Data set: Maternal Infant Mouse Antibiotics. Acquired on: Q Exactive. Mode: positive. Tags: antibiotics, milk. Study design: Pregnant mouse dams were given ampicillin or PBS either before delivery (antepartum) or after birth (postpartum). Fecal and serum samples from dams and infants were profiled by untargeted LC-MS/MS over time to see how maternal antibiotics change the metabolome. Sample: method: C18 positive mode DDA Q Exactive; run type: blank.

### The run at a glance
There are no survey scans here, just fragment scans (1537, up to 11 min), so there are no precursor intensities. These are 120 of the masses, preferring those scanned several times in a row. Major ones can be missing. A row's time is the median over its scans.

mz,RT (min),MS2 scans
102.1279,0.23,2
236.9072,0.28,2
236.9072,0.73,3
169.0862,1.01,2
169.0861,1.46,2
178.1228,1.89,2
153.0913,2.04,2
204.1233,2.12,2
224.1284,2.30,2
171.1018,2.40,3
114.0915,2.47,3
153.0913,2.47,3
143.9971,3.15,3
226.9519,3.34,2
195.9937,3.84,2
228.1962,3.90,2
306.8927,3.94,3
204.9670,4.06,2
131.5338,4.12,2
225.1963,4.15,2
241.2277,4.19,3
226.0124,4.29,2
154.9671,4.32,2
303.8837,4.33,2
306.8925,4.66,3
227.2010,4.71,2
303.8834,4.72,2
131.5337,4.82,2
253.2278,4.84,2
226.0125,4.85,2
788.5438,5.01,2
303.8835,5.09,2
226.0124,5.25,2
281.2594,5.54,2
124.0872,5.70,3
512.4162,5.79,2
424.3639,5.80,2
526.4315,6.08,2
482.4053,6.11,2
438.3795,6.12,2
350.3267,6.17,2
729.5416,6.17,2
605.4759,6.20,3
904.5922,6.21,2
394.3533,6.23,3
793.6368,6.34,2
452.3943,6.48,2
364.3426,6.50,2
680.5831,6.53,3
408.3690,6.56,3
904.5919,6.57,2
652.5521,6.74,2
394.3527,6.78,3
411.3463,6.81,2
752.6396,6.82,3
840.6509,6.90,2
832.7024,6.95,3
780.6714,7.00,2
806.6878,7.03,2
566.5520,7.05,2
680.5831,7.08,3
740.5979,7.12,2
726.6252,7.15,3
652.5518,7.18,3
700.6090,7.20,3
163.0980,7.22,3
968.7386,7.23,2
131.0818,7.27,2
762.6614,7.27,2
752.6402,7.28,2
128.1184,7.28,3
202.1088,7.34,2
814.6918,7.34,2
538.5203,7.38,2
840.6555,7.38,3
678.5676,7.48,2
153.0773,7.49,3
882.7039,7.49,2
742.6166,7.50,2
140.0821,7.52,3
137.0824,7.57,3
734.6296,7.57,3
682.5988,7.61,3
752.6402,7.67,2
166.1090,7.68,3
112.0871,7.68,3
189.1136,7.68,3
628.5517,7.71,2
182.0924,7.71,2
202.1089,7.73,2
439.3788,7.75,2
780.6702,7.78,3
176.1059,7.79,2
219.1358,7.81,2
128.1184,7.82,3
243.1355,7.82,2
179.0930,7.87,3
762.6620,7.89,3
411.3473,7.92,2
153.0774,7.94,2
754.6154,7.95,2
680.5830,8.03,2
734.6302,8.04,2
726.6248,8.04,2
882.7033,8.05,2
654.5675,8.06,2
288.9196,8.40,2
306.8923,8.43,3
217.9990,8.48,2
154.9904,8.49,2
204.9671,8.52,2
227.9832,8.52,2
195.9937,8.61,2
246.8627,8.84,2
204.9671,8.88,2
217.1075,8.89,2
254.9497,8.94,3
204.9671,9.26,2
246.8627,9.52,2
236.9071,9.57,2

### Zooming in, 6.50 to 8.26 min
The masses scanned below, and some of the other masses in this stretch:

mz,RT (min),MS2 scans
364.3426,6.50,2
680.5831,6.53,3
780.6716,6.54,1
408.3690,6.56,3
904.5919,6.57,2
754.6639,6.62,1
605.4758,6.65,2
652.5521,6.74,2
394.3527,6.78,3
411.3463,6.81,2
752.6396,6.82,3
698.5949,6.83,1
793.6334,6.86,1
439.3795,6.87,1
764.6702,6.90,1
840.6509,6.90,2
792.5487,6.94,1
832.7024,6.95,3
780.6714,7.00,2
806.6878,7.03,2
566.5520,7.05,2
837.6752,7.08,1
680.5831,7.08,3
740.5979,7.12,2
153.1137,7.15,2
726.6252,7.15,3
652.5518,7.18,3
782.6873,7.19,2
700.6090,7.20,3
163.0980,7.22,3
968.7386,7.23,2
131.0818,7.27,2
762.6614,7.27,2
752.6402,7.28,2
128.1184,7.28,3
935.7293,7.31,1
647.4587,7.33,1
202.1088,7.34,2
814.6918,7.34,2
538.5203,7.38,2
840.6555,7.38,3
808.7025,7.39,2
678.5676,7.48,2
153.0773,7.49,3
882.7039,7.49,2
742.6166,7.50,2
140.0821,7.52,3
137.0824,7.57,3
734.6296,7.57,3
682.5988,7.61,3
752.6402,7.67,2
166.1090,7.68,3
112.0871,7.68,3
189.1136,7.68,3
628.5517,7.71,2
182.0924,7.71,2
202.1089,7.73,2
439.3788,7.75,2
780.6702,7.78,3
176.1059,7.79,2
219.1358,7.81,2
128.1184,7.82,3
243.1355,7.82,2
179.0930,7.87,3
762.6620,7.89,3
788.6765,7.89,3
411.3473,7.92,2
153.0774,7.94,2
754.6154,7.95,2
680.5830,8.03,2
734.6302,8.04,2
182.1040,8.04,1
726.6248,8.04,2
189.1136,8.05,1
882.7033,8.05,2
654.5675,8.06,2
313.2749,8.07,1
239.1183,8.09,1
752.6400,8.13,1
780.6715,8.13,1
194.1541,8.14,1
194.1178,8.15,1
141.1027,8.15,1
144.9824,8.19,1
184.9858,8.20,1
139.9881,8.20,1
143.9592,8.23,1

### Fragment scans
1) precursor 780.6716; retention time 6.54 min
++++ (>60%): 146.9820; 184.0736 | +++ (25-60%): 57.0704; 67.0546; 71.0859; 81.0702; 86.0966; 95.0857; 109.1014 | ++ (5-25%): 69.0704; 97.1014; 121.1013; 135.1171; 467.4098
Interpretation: Fragments with one fitting formula: 135.1171 C10H15+, 121.1013 C9H13+, 109.1014 C8H13+, 97.1014 C7H13+, 95.0857 C7H11+, 86.0966 C5H12N+, 81.0702 C6H9+, 71.0859 C5H11+, 69.0704 C5H9+, 67.0546 C5H7+, 57.0704 C4H9+.

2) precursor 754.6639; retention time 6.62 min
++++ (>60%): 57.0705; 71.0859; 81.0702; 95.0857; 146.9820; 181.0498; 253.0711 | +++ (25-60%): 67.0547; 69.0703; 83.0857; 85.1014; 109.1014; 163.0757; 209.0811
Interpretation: Fragments with one fitting formula: 109.1014 C8H13+, 95.0857 C7H11+, 85.1014 C6H13+, 83.0857 C6H11+, 81.0702 C6H9+, 71.0859 C5H11+, 69.0703 C5H9+, 67.0547 C5H7+, 57.0705 C4H9+.

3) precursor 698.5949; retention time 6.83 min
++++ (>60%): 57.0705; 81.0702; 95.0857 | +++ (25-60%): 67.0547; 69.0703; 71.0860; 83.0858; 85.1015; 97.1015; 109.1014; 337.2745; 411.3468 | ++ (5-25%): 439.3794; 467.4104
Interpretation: Best ion formula, uncertain: C41H80NO7+.
Annotated peaks:
57.0705 = C4H9+
67.0547 = C5H7+
69.0703 = C5H9+
71.0860 = C5H11+
81.0702 = C6H9+
83.0858 = C6H11+
85.1015 = C6H13+
95.0857 = C7H11+
97.1015 = C7H13+
109.1014 = C8H13+
337.2745 = C21H37O3+
411.3468 = C25H47O4+
439.3794 = C27H51O4+
467.4104 = C29H55O4+

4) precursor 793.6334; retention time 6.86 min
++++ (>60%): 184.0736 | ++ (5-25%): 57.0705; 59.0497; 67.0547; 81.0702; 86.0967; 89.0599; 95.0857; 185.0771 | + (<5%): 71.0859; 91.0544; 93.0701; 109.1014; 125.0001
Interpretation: Fragments with one fitting formula: 95.0857 C7H11+, 89.0599 C4H9O2+, 86.0967 C5H12N+, 81.0702 C6H9+, 67.0547 C5H7+, 59.0497 C3H7O+, 57.0705 C4H9+.

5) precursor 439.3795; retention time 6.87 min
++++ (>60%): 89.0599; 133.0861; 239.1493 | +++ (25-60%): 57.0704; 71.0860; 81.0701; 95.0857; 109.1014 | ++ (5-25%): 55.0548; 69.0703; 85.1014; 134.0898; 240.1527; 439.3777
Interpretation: Best ion formula, uncertain: C27H51O4+.
Annotated peaks:
55.0548 = C4H7+
57.0704 = C4H9+
69.0703 = C5H9+
71.0860 = C5H11+
81.0701 = C6H9+
85.1014 = C6H13+
95.0857 = C7H11+
109.1014 = C8H13+
439.3777 = C27H51O4+ (precursor)

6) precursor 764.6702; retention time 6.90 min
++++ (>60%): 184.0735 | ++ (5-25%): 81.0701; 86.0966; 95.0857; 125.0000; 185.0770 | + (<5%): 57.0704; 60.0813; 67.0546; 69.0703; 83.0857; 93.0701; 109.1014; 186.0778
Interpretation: Fragments with one fitting formula: 95.0857 C7H11+, 86.0966 C5H12N+, 81.0701 C6H9+.

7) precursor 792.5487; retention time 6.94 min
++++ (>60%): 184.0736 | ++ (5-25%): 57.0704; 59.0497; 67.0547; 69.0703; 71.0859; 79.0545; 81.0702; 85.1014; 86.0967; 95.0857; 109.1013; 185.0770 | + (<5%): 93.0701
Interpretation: Fragments with one fitting formula: 109.1013 C8H13+, 95.0857 C7H11+, 86.0967 C5H12N+, 85.1014 C6H13+, 81.0702 C6H9+, 79.0545 C6H7+, 71.0859 C5H11+, 69.0703 C5H9+, 67.0547 C5H7+, 59.0497 C3H7O+, 57.0704 C4H9+.

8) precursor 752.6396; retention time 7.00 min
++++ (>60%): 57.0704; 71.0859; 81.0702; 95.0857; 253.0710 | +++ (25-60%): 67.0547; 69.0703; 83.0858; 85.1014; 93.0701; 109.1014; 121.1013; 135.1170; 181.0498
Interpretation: Best ion formula, uncertain: C45H86NO7+.
Annotated peaks:
57.0704 = C4H9+
67.0547 = C5H7+
69.0703 = C5H9+
71.0859 = C5H11+
81.0702 = C6H9+
83.0858 = C6H11+
85.1014 = C6H13+
93.0701 = C7H9+
95.0857 = C7H11+
109.1014 = C8H13+
121.1013 = C9H13+
135.1170 = C10H15+
181.0498 = C9H9O4+
253.0710 = C12H13O6+

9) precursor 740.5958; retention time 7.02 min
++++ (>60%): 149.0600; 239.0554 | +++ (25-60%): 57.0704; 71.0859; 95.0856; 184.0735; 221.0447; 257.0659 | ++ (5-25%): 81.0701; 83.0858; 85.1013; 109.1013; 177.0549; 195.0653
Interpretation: Fragments with one fitting formula: 109.1013 C8H13+, 95.0856 C7H11+, 85.1013 C6H13+, 83.0858 C6H11+, 81.0701 C6H9+, 71.0859 C5H11+, 57.0704 C4H9+.

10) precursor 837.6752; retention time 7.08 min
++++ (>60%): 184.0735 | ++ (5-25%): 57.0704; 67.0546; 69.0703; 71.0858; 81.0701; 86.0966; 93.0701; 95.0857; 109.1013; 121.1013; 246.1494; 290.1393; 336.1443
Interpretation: Fragments with one fitting formula: 121.1013 C9H13+, 109.1013 C8H13+, 95.0857 C7H11+, 93.0701 C7H9+, 86.0966 C5H12N+, 81.0701 C6H9+, 71.0858 C5H11+, 69.0703 C5H9+, 67.0546 C5H7+, 57.0704 C4H9+.

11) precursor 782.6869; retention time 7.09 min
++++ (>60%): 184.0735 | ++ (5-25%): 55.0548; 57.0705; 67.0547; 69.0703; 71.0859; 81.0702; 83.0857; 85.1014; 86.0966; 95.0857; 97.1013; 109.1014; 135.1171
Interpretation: Fragments with one fitting formula: 135.1171 C10H15+, 109.1014 C8H13+, 97.1013 C7H13+, 95.0857 C7H11+, 86.0966 C5H12N+, 85.1014 C6H13+, 83.0857 C6H11+, 81.0702 C6H9+, 71.0859 C5H11+, 69.0703 C5H9+, 67.0547 C5H7+, 57.0705 C4H9+, 55.0548 C4H7+.

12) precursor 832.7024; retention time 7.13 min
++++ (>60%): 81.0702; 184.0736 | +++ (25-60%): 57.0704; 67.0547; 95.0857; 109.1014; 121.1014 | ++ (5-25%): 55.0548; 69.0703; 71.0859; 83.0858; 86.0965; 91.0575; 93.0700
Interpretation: Fragments with one fitting formula: 121.1014 C9H13+, 109.1014 C8H13+, 95.0857 C7H11+, 93.0700 C7H9+, 86.0965 C5H12N+, 83.0858 C6H11+, 81.0702 C6H9+, 71.0859 C5H11+, 69.0703 C5H9+, 67.0547 C5H7+, 57.0704 C4H9+, 55.0548 C4H7+.

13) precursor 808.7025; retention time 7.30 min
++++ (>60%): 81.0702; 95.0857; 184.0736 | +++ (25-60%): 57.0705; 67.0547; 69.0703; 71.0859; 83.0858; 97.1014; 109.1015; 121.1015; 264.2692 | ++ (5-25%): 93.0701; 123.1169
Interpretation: Fragments with one fitting formula: 123.1169 C9H15+, 121.1015 C9H13+, 109.1015 C8H13+, 97.1014 C7H13+, 95.0857 C7H11+, 93.0701 C7H9+, 83.0858 C6H11+, 81.0702 C6H9+, 71.0859 C5H11+, 69.0703 C5H9+, 67.0547 C5H7+, 57.0705 C4H9+.

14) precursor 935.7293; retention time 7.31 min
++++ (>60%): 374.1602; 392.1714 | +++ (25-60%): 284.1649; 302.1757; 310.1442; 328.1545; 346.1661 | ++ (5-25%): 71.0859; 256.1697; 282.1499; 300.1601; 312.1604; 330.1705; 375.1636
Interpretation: Fragments with one fitting formula: 71.0859 C5H11+.

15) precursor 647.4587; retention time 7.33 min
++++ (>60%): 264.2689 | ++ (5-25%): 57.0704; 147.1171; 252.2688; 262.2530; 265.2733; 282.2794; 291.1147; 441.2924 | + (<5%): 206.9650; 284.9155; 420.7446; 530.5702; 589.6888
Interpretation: Composition C42H64O3P+; not identified further. This scan alone may not settle the call. Some main peaks are unassigned, so the spectrum may be mixed.

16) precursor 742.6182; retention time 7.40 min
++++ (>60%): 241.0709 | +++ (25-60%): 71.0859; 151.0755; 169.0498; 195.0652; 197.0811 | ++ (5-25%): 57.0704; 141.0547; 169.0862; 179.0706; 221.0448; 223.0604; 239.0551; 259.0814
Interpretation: Fragments with one fitting formula: 141.0547 C7H9O3+, 71.0859 C5H11+, 57.0704 C4H9+.

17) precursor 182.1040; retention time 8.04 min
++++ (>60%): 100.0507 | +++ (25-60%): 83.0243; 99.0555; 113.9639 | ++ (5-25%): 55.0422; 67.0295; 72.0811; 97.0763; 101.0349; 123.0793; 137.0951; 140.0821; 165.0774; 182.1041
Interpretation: Best ion formula, uncertain: C7H12N5O+.
Annotated peaks:
67.0295 = C3H3N2+
72.0811 = C4H10N+
83.0243 = C3H3N2O+ loss of C4H9N3
97.0763 = C5H9N2+ loss of C2H3N3O
99.0555 = C4H7N2O+ loss of C3H5N3
100.0507 = C3H6N3O+ loss of C4H6N2
123.0793 = C6H9N3+•
140.0821 = C6H10N3O+ loss of CH2N2
165.0774 = C7H9N4O+ loss of NH3
182.1041 = C7H12N5O+ (precursor)

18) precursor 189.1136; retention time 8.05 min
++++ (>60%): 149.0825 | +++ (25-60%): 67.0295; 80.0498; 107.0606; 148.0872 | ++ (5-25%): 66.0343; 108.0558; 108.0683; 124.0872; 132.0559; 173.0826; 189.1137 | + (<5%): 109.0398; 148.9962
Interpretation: Composition C10H13N4+; not identified further. This scan alone may not settle the call.
Annotated peaks:
66.0343 = C4H4N+
67.0295 = C3H3N2+
80.0498 = C5H6N+
107.0606 = C6H7N2+ loss of C4H6N2
108.0558 = C5H6N3+ loss of C5H7N
108.0683 = C6H8N2+•
124.0872 = C6H10N3+ loss of C4H3N
132.0559 = C7H6N3+ loss of C3H7N
148.0872 = C8H10N3+ loss of C2H3N
149.0825 = C7H9N4+ loss of C3H4
173.0826 = C9H9N4+ loss of CH4
189.1137 = C10H13N4+ (precursor)

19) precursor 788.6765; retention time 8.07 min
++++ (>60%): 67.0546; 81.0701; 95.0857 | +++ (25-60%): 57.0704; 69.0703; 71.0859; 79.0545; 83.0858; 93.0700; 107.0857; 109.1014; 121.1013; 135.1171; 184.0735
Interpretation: Fragments with one fitting formula: 135.1171 C10H15+, 121.1013 C9H13+, 109.1014 C8H13+, 107.0857 C8H11+, 95.0857 C7H11+, 93.0700 C7H9+, 83.0858 C6H11+, 81.0701 C6H9+, 79.0545 C6H7+, 71.0859 C5H11+, 69.0703 C5H9+, 67.0546 C5H7+, 57.0704 C4H9+. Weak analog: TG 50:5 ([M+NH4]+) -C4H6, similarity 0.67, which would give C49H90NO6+.

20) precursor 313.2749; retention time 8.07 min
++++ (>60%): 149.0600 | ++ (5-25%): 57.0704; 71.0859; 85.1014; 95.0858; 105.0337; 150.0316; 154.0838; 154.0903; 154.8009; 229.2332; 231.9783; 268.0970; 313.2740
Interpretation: Best ion formula, uncertain: C19H37O3+. This scan alone may not settle the call.

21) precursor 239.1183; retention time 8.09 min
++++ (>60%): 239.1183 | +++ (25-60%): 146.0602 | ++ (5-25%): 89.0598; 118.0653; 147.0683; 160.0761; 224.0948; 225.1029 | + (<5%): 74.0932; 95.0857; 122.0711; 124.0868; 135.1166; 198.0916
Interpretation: Best ion formula, uncertain: C15H15N2O+.
Annotated peaks:
95.0857 = C7H11+
118.0653 = C8H8N+
146.0602 = C9H8NO+ loss of C6H7N
147.0683 = C9H9NO+•
160.0761 = C10H10NO+ loss of C5H5N
198.0916 = C13H12NO+ loss of C2H3N
224.0948 = C14H12N2O+•
225.1029 = C14H13N2O+ loss of CH2
239.1183 = C15H15N2O+ (precursor)

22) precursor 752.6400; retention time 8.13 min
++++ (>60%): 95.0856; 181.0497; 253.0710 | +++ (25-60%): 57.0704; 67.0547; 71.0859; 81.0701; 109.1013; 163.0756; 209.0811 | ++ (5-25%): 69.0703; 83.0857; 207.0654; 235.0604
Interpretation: Best ion formula, uncertain: C45H86NO7+.
Annotated peaks:
57.0704 = C4H9+
67.0547 = C5H7+
69.0703 = C5H9+
71.0859 = C5H11+
81.0701 = C6H9+
83.0857 = C6H11+
95.0856 = C7H11+
109.1013 = C8H13+
163.0756 = C10H11O2+
181.0497 = C9H9O4+
207.0654 = C11H11O4+
209.0811 = C11H13O4+
235.0604 = C12H11O5+
253.0710 = C12H13O6+

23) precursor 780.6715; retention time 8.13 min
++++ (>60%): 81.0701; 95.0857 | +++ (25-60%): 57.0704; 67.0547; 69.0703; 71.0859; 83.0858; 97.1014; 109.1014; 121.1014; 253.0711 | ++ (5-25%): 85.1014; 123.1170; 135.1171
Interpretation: Ion C47H90NO7+, likely [M+NH4]+ of C47H86O7; structure open.
Annotated peaks:
57.0704 = C4H9+
67.0547 = C5H7+
69.0703 = C5H9+
71.0859 = C5H11+
81.0701 = C6H9+
83.0858 = C6H11+
85.1014 = C6H13+
95.0857 = C7H11+
97.1014 = C7H13+
109.1014 = C8H13+
121.1014 = C9H13+
123.1170 = C9H15+
135.1171 = C10H15+
253.0711 = C12H13O6+

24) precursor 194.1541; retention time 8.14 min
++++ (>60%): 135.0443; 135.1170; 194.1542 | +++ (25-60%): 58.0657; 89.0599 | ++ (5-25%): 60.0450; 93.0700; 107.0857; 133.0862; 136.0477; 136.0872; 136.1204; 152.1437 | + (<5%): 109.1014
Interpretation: Ion C12H20NO+, likely [M+H]+ of C12H19NO; structure open. This scan alone may not settle the call.
Annotated peaks:
58.0657 = C3H8N+
60.0450 = C2H6NO+
93.0700 = C7H9+
107.0857 = C8H11+ loss of C4H9NO
135.1170 = C10H15+ loss of C2H5NO
152.1437 = C10H18N+ loss of C2H2O
194.1542 = C12H20NO+ (precursor)

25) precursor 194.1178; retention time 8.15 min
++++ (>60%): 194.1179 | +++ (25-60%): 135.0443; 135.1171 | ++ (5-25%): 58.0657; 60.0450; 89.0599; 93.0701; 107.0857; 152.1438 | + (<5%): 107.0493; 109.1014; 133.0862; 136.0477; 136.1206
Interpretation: Best ion formula, uncertain: C11H16NO2+.
Annotated peaks:
58.0657 = C3H8N+
60.0450 = C2H6NO+
93.0701 = C7H9+
107.0493 = C7H7O+ loss of C4H9NO
107.0857 = C8H11+ loss of C3H5NO2
109.1014 = C8H13+ loss of C3H3NO2
135.0443 = C8H7O2+ loss of C3H9N
135.1171 = C10H15+ loss of CHNO2
194.1179 = C11H16NO2+ (precursor)

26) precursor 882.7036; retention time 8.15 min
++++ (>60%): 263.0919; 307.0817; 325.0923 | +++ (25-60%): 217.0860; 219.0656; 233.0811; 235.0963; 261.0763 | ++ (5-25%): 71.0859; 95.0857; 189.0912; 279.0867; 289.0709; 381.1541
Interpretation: Fragments with one fitting formula: 95.0857 C7H11+, 71.0859 C5H11+.

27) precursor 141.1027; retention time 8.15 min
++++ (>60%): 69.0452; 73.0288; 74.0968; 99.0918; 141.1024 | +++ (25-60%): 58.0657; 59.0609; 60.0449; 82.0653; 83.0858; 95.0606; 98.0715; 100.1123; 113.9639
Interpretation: Ion C7H13N2O+, likely [M+H]+ of C7H12N2O; structure open.
Annotated peaks:
58.0657 = C3H8N+ loss of C4H5NO
59.0609 = C2H7N2+ loss of C5H6O
60.0449 = C2H6NO+ loss of C5H7N
69.0452 = C3H5N2+ loss of C4H8O
74.0968 = C4H12N+ loss of C3HNO
82.0653 = C5H8N+ loss of C2H5NO
83.0858 = C6H11+ loss of CH2N2O
95.0606 = C5H7N2+ loss of C2H6O
99.0918 = C5H11N2+ loss of C2H2O
141.1024 = C7H13N2O+ (precursor)

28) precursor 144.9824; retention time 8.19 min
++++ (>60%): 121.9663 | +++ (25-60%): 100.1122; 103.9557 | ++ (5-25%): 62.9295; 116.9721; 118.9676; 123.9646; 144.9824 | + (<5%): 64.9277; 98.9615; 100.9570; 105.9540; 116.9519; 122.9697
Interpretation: Reads as inorganic or metal-containing ion.

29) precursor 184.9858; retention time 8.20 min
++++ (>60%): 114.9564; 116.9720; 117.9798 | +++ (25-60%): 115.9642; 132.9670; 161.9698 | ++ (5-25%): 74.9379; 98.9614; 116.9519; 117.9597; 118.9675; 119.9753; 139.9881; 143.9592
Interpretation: Reads as inorganic or metal-containing ion.

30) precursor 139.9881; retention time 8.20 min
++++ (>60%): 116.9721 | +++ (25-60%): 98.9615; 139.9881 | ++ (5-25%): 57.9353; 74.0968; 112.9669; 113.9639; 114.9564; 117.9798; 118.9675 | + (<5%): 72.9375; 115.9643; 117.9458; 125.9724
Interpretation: Reads as inorganic or metal-containing ion.

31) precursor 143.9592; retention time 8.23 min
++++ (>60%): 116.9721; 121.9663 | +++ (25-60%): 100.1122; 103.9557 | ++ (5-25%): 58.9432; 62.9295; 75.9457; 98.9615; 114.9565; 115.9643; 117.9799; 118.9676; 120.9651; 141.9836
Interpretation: Reads as inorganic or metal-containing ion.

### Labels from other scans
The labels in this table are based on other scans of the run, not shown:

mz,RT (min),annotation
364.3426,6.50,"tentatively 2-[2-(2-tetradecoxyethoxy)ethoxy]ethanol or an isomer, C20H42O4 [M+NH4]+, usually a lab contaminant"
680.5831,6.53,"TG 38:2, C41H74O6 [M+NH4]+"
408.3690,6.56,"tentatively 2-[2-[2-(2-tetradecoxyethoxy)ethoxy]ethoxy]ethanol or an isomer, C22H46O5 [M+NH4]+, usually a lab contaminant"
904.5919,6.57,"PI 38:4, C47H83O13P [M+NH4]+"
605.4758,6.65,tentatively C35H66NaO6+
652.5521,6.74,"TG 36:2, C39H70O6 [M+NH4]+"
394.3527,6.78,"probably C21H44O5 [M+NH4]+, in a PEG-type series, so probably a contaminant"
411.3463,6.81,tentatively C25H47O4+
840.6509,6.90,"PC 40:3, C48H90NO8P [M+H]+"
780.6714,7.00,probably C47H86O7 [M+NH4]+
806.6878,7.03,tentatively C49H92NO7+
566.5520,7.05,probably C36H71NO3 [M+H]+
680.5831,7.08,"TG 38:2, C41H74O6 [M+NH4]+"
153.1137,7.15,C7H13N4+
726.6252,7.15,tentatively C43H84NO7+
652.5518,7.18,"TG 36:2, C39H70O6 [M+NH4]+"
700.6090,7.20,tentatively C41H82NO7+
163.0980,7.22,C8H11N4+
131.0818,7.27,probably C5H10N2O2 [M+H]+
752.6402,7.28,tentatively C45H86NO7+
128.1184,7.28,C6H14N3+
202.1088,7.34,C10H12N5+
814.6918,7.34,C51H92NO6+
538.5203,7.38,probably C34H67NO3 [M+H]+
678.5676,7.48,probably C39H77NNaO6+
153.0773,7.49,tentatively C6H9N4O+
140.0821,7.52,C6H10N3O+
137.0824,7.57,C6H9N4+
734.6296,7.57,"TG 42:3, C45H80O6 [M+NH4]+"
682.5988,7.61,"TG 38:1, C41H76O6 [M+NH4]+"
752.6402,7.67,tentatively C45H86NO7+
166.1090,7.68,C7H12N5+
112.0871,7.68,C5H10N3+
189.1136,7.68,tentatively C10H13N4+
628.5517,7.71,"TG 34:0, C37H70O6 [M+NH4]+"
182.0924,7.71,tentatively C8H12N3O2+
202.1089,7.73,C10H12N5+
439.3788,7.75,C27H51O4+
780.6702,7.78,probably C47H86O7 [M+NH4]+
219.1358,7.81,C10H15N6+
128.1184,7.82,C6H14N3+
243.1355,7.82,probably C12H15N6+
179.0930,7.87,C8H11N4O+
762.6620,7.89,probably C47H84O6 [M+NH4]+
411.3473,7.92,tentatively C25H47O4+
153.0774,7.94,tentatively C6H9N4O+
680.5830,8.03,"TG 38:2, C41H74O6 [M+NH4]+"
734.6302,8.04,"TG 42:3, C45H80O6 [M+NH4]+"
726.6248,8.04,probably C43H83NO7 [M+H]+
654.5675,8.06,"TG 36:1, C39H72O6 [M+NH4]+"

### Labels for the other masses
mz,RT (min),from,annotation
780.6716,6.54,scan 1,unlabelled
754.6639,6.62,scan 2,unlabelled
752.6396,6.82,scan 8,tentatively C45H86NO7+
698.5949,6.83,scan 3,tentatively C41H80NO7+
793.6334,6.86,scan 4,unlabelled
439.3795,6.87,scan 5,tentatively C27H51O4+
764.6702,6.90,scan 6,unlabelled
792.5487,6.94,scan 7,unlabelled
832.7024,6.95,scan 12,unlabelled
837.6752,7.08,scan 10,unlabelled
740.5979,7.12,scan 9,unlabelled
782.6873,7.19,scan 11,unlabelled
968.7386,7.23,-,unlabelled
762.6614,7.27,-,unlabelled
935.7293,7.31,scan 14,unlabelled
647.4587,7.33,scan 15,probably C42H64O3P+ (the spectrum may be mixed)
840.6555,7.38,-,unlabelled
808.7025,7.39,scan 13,unlabelled
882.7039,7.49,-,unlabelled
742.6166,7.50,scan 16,unlabelled
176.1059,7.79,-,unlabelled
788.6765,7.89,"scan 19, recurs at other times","unlabelled (perhaps background, or a peak's tail)"
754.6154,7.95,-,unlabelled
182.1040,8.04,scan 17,tentatively C7H12N5O+
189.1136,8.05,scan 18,probably C10H13N4+
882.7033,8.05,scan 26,unlabelled
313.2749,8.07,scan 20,tentatively C19H37O3+
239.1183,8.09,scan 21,tentatively C15H15N2O+
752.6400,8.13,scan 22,tentatively C45H86NO7+
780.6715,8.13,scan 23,probably C47H86O7 [M+NH4]+
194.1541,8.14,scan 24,probably C12H19NO [M+H]+
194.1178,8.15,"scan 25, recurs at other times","tentatively C11H16NO2+ (perhaps background, or a peak's tail)"
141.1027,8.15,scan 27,probably C7H12N2O [M+H]+
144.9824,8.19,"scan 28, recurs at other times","probably an inorganic or metal-containing ion (perhaps background, or a peak's tail)"
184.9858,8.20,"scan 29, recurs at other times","probably an inorganic or metal-containing ion (perhaps background, or a peak's tail)"
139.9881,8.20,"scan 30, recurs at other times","probably an inorganic or metal-containing ion (perhaps background, or a peak's tail)"
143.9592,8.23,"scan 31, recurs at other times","probably an inorganic or metal-containing ion (perhaps background, or a peak's tail)"